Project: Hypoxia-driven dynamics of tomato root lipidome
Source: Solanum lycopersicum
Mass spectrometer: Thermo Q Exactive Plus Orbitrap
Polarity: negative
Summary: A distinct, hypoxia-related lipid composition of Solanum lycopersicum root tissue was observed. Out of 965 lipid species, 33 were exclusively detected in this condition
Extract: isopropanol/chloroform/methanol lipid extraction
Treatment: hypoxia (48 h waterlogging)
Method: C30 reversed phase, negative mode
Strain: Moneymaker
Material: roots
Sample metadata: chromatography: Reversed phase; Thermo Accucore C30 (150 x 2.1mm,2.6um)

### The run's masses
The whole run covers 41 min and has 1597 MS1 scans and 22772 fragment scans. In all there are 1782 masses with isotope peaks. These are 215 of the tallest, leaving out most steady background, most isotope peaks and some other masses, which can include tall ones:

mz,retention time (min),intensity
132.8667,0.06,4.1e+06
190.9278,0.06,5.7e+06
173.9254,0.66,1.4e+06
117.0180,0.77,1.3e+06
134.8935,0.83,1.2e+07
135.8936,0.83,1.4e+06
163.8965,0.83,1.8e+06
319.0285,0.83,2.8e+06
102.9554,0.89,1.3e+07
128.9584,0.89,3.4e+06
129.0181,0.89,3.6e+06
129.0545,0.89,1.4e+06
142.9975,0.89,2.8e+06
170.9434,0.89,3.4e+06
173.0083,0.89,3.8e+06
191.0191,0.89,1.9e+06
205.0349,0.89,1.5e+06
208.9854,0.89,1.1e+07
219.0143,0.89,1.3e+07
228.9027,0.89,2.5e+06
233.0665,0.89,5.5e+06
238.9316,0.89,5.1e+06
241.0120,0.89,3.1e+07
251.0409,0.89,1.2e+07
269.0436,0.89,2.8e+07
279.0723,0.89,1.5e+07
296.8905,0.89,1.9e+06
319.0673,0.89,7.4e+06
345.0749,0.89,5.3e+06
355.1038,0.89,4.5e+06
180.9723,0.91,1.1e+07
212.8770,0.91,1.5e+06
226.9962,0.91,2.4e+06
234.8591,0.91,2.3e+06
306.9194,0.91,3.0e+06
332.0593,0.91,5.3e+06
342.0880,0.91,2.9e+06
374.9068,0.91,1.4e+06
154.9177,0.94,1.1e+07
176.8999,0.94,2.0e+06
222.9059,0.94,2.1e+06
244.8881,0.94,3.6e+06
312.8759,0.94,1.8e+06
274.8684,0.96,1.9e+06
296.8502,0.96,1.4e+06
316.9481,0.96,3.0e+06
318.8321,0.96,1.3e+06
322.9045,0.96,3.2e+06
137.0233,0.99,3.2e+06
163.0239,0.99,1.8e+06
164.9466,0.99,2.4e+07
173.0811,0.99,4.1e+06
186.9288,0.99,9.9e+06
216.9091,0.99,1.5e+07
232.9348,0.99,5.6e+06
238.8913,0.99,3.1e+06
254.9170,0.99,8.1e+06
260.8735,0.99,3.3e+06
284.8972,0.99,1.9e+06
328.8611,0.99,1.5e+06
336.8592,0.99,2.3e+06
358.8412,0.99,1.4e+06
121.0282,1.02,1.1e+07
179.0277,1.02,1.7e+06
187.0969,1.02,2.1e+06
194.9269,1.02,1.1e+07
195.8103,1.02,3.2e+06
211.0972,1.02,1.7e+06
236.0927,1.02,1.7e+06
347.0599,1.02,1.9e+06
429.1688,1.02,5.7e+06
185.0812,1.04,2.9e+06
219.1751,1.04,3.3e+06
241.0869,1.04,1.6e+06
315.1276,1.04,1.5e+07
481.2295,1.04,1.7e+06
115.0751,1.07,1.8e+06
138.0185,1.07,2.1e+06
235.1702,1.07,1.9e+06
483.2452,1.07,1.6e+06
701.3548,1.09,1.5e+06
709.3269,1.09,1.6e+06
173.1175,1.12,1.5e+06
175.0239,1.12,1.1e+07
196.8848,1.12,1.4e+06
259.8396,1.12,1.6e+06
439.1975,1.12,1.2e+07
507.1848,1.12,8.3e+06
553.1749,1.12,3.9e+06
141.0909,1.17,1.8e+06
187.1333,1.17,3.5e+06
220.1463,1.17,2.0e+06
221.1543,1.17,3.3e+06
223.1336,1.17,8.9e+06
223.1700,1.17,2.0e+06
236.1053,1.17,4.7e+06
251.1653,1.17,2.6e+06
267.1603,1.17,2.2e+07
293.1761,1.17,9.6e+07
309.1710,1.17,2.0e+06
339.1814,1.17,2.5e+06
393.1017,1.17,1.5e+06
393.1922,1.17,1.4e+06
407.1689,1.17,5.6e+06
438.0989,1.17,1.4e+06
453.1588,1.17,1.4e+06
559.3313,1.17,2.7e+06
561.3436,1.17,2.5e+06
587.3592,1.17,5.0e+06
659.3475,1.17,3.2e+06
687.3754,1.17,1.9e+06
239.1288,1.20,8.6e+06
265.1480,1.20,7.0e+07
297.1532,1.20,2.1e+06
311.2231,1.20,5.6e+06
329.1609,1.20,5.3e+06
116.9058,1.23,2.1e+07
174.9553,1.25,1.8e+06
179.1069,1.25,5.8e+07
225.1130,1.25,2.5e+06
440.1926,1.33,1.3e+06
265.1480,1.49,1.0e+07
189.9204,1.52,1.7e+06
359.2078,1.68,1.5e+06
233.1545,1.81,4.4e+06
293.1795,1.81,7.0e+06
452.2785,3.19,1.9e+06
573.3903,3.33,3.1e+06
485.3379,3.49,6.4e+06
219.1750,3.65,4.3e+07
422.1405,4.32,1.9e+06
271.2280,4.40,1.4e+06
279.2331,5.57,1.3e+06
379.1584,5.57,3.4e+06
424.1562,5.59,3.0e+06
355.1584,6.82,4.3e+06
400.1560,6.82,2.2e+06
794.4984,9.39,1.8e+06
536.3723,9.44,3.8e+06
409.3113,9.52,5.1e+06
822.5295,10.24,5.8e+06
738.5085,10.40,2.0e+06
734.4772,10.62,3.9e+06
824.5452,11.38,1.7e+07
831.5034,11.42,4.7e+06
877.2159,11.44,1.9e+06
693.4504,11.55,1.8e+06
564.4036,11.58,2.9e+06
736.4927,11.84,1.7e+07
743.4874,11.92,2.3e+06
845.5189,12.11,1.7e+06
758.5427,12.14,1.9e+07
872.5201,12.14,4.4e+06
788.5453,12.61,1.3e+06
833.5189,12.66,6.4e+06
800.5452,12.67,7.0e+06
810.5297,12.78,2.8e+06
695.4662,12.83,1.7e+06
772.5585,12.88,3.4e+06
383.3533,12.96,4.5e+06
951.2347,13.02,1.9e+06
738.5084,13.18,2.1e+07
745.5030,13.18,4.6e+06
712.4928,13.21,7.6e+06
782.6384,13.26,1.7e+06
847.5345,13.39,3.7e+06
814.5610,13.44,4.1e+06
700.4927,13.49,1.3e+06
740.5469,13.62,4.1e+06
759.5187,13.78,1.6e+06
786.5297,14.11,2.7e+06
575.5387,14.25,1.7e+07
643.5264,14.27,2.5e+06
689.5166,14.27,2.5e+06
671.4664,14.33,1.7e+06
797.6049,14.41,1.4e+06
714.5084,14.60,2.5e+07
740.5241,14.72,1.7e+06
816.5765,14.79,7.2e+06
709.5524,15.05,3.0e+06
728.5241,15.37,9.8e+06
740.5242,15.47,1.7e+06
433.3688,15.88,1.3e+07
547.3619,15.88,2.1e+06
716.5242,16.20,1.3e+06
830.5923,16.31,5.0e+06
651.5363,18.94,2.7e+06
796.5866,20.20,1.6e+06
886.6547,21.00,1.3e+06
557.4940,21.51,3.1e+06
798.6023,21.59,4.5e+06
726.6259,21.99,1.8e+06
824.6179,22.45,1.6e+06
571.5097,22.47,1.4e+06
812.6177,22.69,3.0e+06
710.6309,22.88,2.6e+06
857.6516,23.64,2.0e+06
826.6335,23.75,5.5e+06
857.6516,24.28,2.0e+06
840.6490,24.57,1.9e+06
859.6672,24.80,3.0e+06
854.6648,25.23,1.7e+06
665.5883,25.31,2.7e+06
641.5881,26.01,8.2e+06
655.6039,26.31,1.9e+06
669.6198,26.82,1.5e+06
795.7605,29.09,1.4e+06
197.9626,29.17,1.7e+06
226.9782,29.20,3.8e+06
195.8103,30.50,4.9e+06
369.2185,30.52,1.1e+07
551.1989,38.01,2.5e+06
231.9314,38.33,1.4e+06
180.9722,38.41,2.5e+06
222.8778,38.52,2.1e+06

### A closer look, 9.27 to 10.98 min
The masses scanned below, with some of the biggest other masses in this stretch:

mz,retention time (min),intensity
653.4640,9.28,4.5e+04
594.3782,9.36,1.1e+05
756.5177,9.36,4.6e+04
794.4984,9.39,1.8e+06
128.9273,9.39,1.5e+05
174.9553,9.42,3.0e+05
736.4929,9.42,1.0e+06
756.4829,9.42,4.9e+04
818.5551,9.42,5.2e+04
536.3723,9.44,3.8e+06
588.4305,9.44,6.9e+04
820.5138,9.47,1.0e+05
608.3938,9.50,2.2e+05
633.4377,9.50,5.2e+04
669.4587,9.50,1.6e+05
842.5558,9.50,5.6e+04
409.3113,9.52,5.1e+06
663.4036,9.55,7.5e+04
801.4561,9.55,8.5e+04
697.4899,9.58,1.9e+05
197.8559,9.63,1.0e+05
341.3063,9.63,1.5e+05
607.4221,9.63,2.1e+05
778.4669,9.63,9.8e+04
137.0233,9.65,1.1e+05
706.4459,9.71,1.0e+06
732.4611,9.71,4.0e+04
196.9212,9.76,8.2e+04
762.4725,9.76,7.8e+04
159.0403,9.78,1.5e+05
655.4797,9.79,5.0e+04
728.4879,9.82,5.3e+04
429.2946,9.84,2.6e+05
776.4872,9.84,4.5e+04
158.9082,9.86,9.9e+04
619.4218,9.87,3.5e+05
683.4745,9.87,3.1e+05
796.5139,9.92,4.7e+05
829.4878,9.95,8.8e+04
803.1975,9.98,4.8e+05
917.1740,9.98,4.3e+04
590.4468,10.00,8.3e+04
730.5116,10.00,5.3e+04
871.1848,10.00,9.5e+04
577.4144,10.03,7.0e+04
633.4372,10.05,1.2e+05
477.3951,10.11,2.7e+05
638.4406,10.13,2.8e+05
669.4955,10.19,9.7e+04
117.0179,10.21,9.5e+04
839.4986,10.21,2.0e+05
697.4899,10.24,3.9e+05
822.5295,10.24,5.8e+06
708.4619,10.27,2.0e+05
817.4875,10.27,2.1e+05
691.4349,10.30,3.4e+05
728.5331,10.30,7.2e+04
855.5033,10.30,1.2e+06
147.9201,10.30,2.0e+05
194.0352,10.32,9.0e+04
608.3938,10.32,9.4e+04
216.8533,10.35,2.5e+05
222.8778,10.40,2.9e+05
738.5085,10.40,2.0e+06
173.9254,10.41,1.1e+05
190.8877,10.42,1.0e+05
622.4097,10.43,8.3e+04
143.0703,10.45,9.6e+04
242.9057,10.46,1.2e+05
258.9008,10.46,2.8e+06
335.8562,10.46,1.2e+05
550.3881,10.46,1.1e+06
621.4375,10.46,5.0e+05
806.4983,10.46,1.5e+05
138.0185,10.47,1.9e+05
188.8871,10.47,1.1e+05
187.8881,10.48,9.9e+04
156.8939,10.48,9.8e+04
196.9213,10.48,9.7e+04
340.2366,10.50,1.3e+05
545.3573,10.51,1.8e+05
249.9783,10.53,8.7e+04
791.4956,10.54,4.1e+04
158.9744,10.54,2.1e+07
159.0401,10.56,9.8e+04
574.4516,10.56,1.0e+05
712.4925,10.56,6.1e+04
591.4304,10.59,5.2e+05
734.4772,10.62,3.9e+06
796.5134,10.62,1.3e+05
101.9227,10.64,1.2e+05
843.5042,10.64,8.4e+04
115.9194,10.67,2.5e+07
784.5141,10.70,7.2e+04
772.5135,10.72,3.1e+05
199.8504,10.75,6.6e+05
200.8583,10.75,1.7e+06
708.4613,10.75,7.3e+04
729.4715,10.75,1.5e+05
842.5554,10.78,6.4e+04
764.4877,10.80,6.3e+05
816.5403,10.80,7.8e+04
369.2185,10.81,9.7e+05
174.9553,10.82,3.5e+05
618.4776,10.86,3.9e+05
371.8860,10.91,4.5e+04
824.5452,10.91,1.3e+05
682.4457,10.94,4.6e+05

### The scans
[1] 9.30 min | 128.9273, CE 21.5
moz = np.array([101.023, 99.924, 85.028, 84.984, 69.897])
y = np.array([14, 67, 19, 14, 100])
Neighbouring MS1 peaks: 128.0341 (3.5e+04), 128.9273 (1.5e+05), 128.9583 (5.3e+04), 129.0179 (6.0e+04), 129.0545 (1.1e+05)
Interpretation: Reads as inorganic or metal-containing ion. The spectrum may be mixed.

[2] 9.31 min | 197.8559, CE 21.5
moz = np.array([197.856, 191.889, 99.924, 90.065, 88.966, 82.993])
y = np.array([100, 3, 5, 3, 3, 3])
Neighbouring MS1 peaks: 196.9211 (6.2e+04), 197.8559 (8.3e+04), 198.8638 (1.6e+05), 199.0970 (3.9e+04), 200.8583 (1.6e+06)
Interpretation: Reads as inorganic or metal-containing ion.

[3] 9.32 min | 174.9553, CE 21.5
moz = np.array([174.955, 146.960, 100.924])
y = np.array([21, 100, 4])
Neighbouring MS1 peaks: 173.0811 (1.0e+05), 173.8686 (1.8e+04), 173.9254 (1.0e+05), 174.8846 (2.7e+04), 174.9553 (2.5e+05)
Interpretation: Reads as inorganic or metal-containing ion.

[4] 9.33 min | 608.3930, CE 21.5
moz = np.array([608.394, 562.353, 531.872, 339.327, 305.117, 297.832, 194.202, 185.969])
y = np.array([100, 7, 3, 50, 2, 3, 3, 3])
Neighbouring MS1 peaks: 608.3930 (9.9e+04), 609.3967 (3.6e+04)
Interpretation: Best ion formula, uncertain: C30H59NO9P-. Likely class: Glycerophospholipids. A better scan would help confirm this.
Annotated peaks:
339.327 C22H43O2-
608.394 precursor

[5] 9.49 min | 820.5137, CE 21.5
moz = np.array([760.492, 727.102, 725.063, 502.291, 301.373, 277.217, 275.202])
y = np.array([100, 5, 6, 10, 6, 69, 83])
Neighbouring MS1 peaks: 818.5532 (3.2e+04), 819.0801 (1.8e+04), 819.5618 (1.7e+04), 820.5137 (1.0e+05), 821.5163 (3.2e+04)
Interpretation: Lipid: PC 18:3_18:4 (C44H74NO8P, [M+HCOO]-).
Annotated peaks:
275.202 C18H27O2-
277.217 C18H29O2-
760.492 C43H71NO8P-

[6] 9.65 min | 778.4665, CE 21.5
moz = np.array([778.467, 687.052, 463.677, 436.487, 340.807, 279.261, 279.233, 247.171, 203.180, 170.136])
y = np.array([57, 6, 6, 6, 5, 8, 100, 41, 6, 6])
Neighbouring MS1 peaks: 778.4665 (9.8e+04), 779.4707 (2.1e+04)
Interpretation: Best ion formula, uncertain: C42H69NO10P-.
Annotated peaks:
203.180 C15H23-
247.171 C16H23O2-
279.233 C18H31O2-
436.487 C30H62N-
778.467 precursor

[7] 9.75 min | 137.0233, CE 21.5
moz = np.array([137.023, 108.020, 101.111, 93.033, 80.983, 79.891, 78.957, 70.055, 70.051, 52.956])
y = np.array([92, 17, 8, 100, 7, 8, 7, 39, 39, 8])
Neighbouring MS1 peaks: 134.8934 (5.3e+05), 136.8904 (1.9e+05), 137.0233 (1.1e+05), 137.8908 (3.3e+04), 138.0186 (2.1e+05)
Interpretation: Reads as inorganic or metal-containing ion. A better scan would help confirm this. The spectrum may be mixed.

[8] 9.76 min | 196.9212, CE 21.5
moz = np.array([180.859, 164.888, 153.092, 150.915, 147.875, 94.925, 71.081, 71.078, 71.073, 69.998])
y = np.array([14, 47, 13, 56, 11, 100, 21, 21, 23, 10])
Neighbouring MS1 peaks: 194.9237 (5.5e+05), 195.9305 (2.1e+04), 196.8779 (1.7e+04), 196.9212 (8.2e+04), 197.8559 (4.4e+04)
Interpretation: Reads as inorganic or metal-containing ion.

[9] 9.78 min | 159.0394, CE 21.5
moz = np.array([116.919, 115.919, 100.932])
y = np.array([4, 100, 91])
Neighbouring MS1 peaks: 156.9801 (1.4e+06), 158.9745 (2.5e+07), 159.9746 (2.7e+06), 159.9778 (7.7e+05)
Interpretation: Reads as inorganic or metal-containing ion. The spectrum may be mixed.

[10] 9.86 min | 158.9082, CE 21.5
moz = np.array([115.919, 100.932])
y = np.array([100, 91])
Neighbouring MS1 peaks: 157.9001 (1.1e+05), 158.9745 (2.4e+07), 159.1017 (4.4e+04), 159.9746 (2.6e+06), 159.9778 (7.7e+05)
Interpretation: Reads as inorganic or metal-containing ion. The spectrum may be mixed.

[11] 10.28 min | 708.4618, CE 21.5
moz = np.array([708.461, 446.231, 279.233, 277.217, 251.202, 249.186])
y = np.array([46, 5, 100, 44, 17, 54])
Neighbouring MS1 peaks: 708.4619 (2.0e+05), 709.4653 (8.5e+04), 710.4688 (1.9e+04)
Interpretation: Level 3: PE 16:3_18:2 | C39H68NO8P | [M-H]-. Chain lengths come from the fragments; sn-positions and double-bond positions are open.
Annotated peaks:
249.186 C16H25O2-
251.202 C16H27O2-
277.217 C18H29O2-
279.233 C18H31O2-
446.231 C21H37NO7P-
708.461 precursor

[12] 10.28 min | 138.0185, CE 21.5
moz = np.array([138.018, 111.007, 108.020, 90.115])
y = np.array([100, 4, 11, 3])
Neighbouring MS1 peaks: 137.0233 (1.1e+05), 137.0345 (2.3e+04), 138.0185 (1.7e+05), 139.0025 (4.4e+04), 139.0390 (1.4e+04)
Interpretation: Reads as inorganic or metal-containing ion. A better scan would help confirm this.

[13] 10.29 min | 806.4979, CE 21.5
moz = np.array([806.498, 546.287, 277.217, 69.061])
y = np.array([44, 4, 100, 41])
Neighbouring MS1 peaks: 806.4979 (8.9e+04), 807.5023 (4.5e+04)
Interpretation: A weak lead: PS 38:6, C44H74NO10P, [M-H]-. This spectrum alone may not be enough to confirm it.
Annotated peaks:
277.217 C18H29O2-
806.498 precursor

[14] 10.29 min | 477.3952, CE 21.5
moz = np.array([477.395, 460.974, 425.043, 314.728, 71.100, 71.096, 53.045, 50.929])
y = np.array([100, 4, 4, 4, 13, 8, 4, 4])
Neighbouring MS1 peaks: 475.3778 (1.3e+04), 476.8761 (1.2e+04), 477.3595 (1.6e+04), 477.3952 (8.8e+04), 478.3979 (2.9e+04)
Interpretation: Best ion formula, uncertain: C30H53O4-.

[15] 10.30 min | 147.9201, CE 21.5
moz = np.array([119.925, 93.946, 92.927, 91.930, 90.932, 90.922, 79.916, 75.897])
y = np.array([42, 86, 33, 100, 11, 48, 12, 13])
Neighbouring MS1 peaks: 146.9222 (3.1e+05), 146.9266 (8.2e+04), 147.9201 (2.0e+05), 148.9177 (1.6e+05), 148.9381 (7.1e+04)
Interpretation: Reads as inorganic or metal-containing ion.

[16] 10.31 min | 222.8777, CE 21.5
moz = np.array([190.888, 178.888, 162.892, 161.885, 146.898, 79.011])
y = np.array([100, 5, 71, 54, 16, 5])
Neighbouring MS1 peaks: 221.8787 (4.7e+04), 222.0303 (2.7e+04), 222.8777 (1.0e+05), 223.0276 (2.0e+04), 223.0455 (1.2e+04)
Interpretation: Reads as inorganic or metal-containing ion.

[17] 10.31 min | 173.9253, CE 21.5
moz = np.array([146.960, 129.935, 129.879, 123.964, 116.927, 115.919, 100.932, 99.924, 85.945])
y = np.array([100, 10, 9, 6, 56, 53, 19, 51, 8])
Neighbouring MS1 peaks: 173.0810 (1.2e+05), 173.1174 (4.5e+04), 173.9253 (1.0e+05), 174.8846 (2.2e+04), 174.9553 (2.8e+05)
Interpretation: Reads as inorganic or metal-containing ion.

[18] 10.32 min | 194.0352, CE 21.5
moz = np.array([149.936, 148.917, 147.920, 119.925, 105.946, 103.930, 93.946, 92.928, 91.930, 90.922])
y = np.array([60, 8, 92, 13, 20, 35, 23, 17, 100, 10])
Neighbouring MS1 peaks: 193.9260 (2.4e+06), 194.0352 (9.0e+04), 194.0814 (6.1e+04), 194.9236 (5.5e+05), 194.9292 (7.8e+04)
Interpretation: Reads as inorganic or metal-containing ion. The spectrum may be mixed.

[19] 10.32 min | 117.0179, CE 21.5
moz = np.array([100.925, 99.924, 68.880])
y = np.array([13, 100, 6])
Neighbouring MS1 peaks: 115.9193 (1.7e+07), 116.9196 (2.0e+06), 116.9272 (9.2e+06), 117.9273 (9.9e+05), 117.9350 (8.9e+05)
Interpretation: Reads as inorganic or metal-containing ion. The spectrum may be mixed.

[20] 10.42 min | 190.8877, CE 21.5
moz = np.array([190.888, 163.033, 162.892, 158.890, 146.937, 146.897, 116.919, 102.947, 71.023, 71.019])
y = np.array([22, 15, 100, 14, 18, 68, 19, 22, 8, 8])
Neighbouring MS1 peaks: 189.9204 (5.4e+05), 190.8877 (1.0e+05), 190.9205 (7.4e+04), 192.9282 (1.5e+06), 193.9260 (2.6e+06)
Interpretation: Reads as inorganic or metal-containing ion. The spectrum may be mixed.

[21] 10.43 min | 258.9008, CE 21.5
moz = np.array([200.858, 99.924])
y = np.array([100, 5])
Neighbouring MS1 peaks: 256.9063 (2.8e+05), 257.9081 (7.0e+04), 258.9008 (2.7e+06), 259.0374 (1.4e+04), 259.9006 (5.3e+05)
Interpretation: Reads as inorganic or metal-containing ion. A better scan would help confirm this.

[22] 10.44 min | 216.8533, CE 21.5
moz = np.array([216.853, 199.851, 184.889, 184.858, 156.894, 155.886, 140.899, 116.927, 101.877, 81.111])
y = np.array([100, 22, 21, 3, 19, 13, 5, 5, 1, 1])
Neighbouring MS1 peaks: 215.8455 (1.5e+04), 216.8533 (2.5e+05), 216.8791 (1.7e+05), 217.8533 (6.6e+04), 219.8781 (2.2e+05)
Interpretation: Reads as inorganic or metal-containing ion.

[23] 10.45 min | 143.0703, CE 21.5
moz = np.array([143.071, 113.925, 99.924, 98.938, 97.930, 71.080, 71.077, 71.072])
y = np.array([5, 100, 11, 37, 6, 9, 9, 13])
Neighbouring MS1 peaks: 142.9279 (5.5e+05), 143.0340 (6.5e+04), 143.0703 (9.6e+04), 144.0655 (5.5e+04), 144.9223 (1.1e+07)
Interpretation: Reads as inorganic or metal-containing ion. A better scan would help confirm this. The spectrum may be mixed.

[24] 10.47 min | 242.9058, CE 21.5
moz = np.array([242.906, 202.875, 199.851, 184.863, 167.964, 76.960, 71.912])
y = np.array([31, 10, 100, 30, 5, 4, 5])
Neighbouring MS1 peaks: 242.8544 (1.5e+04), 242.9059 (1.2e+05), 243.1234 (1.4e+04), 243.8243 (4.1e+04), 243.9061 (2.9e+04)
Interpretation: Reads as inorganic or metal-containing ion.

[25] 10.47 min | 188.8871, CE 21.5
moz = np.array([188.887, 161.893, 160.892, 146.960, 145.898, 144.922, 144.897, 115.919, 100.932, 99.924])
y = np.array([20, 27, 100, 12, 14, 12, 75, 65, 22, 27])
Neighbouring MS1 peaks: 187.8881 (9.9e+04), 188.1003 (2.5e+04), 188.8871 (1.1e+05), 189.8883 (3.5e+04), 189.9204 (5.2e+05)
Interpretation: Reads as inorganic or metal-containing ion.

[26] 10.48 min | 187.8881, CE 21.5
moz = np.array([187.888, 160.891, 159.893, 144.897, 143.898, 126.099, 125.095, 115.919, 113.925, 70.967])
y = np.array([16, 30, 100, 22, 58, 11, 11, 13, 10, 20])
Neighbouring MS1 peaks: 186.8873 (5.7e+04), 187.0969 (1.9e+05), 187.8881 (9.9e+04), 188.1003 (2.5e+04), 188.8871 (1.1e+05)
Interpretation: Reads as inorganic or metal-containing ion.

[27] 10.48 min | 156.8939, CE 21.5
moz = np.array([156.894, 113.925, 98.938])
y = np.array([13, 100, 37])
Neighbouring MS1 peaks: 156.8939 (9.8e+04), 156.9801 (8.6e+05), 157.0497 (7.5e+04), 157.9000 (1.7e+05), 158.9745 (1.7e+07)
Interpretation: Reads as inorganic or metal-containing ion. The spectrum may be mixed.

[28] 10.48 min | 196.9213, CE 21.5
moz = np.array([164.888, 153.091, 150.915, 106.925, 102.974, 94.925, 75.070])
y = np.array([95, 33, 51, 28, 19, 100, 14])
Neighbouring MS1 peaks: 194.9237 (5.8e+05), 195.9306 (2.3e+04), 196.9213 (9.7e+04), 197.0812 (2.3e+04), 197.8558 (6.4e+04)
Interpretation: Reads as inorganic or metal-containing ion.

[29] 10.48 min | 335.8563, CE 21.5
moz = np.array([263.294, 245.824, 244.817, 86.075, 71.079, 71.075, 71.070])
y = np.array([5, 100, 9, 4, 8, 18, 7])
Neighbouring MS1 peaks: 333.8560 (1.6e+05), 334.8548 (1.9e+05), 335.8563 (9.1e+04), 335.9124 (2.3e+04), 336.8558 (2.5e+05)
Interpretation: Reads as inorganic or metal-containing ion.

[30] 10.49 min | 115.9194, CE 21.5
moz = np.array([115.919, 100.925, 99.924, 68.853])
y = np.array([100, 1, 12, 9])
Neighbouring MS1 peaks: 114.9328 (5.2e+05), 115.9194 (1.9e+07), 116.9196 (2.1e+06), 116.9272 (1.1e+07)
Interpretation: Reads as inorganic or metal-containing ion. A better scan would help confirm this.

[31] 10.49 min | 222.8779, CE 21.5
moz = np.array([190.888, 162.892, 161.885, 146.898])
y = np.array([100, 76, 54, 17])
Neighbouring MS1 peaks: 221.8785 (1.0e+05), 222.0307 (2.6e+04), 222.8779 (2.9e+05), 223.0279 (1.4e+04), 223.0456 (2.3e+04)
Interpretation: Reads as inorganic or metal-containing ion.

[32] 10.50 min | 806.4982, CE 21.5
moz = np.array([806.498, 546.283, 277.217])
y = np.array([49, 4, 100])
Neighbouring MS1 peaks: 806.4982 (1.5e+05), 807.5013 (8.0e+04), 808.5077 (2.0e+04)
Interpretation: Likely the lipid PS 38:6 (C44H74NO10P, [M-H]-).
Annotated peaks:
277.217 C18H29O2-
546.283 C26H45NO9P-
806.498 precursor

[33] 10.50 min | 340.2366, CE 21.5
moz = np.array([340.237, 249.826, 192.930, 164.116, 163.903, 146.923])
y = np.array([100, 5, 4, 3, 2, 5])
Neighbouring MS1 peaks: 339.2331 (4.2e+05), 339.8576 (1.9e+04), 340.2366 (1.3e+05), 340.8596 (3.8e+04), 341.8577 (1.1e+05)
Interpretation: The ion is C23H31O2-. The selected precursor is its M+1 isotope peak.

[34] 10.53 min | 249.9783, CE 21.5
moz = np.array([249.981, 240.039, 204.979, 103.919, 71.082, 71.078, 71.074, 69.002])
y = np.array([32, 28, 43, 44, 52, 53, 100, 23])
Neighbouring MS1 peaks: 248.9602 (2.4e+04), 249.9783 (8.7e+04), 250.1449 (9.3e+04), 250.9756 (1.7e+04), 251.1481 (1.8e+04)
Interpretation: Reads as inorganic or metal-containing ion. The spectrum may be mixed.

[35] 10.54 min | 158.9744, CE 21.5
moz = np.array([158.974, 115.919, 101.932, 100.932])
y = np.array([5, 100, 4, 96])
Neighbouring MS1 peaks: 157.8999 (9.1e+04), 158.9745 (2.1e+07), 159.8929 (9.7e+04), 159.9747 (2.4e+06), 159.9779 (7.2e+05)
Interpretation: Reads as inorganic or metal-containing ion.

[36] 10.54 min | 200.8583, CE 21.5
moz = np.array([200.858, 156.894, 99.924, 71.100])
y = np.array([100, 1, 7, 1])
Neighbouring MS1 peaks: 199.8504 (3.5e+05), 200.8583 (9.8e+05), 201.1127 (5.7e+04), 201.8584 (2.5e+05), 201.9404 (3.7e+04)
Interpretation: Reads as inorganic or metal-containing ion. A better scan would help confirm this.

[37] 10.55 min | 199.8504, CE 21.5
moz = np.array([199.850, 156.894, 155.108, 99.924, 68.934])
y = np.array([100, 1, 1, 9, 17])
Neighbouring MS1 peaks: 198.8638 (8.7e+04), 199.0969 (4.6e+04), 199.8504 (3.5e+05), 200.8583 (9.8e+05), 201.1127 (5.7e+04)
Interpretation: Reads as inorganic or metal-containing ion.

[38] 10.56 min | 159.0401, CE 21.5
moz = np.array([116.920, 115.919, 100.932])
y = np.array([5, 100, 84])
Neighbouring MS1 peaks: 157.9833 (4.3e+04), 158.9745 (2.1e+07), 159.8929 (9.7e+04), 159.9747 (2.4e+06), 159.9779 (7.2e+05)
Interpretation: Reads as inorganic or metal-containing ion. The spectrum may be mixed.

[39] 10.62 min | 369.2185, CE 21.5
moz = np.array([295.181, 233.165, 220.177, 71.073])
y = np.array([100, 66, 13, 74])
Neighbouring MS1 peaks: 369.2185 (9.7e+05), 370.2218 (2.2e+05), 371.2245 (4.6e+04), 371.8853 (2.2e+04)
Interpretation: Best ion formula, uncertain: C22H29N2O3-. A better scan would help confirm this.

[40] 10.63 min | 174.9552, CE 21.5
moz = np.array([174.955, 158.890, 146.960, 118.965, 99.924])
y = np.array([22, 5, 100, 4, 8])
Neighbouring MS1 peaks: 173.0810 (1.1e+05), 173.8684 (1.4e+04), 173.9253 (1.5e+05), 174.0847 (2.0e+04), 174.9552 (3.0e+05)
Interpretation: Reads as inorganic or metal-containing ion.

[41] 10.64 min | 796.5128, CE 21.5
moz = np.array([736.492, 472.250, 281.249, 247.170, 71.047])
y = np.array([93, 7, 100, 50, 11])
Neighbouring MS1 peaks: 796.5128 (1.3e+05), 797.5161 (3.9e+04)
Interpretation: [M+HCOO]- of PC 16:4_18:1, C42H74NO8P (rule-based lipid annotation).
Annotated peaks:
247.170 C16H23O2-
281.249 C18H33O2-
736.492 C41H71NO8P-

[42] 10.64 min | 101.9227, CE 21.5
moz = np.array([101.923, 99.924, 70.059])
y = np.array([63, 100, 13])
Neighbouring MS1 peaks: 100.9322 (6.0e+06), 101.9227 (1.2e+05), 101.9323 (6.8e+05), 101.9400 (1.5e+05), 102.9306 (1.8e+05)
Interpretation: Reads as inorganic or metal-containing ion. A better scan would help confirm this. The spectrum may be mixed.

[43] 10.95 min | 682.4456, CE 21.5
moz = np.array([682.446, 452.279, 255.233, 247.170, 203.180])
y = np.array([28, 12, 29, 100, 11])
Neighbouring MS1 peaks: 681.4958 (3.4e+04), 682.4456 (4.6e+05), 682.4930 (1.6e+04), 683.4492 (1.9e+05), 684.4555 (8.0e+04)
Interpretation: Level 3: PE 16:0_16:4 | C37H66NO8P | [M-H]-. Double-bond positions are not determined.
Annotated peaks:
203.180 C15H23-
247.170 C16H23O2-
255.233 C16H31O2-
452.279 C21H43NO7P-
682.446 precursor

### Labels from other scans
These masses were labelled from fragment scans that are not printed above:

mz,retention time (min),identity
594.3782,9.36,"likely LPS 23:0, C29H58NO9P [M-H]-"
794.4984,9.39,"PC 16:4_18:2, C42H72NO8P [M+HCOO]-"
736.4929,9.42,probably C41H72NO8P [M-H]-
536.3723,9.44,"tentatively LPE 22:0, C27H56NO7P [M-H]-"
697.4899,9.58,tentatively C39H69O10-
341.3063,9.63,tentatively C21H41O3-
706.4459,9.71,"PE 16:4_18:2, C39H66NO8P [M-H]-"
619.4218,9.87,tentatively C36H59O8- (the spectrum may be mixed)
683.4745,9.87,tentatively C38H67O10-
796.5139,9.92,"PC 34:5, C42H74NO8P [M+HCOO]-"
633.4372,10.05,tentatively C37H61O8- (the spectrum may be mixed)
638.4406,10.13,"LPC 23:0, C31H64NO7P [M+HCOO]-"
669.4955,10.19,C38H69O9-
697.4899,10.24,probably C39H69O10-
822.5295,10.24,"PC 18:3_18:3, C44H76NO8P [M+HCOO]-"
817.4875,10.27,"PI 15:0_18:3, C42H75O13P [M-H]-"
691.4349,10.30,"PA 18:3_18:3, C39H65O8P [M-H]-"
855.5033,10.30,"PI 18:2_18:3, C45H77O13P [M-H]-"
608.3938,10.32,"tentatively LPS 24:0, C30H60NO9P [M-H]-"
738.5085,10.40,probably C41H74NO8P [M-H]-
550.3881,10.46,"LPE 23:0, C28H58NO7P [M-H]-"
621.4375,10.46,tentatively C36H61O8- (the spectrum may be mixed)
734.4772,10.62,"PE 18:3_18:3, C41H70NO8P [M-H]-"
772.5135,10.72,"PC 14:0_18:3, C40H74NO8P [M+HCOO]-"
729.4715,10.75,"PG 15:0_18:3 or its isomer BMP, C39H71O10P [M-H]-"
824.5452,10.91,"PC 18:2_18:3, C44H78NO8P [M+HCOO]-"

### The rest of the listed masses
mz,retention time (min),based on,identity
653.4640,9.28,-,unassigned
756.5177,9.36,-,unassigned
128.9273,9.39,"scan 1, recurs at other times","probably an inorganic or metal-containing ion (perhaps background, or a peak's tail)"
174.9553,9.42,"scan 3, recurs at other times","probably an inorganic or metal-containing ion (perhaps background, or a peak's tail)"
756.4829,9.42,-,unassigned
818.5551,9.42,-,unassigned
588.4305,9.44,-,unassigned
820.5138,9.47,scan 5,"PC 18:3_18:4, C44H74NO8P [M+HCOO]-"
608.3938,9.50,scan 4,tentatively C30H59NO9P-
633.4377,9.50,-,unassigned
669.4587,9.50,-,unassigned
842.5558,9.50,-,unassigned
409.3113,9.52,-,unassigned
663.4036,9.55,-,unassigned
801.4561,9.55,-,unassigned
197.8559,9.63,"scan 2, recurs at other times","probably an inorganic or metal-containing ion (perhaps background, or a peak's tail)"
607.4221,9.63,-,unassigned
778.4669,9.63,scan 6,tentatively C42H69NO10P-
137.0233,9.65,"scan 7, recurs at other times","probably an inorganic or metal-containing ion (perhaps background, or a peak's tail)"
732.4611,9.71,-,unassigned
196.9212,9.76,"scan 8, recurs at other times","probably an inorganic or metal-containing ion (perhaps background, or a peak's tail)"
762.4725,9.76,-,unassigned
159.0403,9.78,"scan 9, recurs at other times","probably an inorganic or metal-containing ion (perhaps background, or a peak's tail)"
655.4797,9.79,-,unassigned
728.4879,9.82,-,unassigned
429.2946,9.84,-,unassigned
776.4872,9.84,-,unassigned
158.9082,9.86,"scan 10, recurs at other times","probably an inorganic or metal-containing ion (perhaps background, or a peak's tail)"
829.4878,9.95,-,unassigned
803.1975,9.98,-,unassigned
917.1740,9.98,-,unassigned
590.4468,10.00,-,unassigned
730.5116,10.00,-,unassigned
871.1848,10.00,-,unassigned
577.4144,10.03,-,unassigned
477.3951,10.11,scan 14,tentatively C30H53O4-
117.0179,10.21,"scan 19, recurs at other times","probably an inorganic or metal-containing ion (perhaps background, or a peak's tail)"
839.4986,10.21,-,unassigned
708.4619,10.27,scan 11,"PE 16:3_18:2, C39H68NO8P [M-H]-"
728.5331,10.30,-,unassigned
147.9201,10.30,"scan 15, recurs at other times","probably an inorganic or metal-containing ion (perhaps background, or a peak's tail)"
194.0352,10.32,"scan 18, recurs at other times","probably an inorganic or metal-containing ion (perhaps background, or a peak's tail)"
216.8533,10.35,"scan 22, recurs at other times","probably an inorganic or metal-containing ion (perhaps background, or a peak's tail)"
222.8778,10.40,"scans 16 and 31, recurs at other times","probably an inorganic or metal-containing ion (perhaps background, or a peak's tail)"
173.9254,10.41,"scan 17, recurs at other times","probably an inorganic or metal-containing ion (perhaps background, or a peak's tail)"
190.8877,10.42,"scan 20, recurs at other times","probably an inorganic or metal-containing ion (perhaps background, or a peak's tail)"
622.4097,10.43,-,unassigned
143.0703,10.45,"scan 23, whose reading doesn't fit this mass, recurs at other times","unassigned (perhaps background, or a peak's tail)"
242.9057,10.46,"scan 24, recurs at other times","probably an inorganic or metal-containing ion (perhaps background, or a peak's tail)"
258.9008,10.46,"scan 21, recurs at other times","probably an inorganic or metal-containing ion (perhaps background, or a peak's tail)"
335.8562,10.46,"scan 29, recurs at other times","probably an inorganic or metal-containing ion (perhaps background, or a peak's tail)"
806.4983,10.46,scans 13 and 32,"likely PS 38:6, C44H74NO10P [M-H]-"
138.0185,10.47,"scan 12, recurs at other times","probably an inorganic or metal-containing ion (perhaps background, or a peak's tail)"
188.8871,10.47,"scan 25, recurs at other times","probably an inorganic or metal-containing ion (perhaps background, or a peak's tail)"
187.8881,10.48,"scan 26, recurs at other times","probably an inorganic or metal-containing ion (perhaps background, or a peak's tail)"
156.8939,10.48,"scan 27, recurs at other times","probably an inorganic or metal-containing ion (perhaps background, or a peak's tail)"
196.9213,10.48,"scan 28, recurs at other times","probably an inorganic or metal-containing ion (perhaps background, or a peak's tail)"
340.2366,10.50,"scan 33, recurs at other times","perhaps an isotope peak of C23H31O2- (perhaps background, or a peak's tail)"
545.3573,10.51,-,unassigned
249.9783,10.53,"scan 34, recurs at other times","probably an inorganic or metal-containing ion (perhaps background, or a peak's tail)"
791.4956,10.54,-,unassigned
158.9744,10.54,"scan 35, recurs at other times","probably an inorganic or metal-containing ion (perhaps background, or a peak's tail)"
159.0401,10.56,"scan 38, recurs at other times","probably an inorganic or metal-containing ion (perhaps background, or a peak's tail)"
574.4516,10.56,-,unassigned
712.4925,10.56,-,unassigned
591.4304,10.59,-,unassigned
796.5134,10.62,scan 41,"PC 16:4_18:1, C42H74NO8P [M+HCOO]-"
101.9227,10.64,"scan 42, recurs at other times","probably an inorganic or metal-containing ion (perhaps background, or a peak's tail)"
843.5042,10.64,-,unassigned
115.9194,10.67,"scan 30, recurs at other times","probably an inorganic or metal-containing ion (perhaps background, or a peak's tail)"
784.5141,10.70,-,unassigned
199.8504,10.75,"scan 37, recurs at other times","probably an inorganic or metal-containing ion (perhaps background, or a peak's tail)"
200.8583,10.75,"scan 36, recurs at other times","probably an inorganic or metal-containing ion (perhaps background, or a peak's tail)"
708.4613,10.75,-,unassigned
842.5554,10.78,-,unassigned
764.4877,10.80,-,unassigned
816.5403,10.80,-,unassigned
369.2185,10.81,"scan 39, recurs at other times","tentatively C22H29N2O3- (perhaps background, or a peak's tail)"
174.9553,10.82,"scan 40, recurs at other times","probably an inorganic or metal-containing ion (perhaps background, or a peak's tail)"
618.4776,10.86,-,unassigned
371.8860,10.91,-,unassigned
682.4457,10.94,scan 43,"PE 16:0_16:4, C37H66NO8P [M-H]-"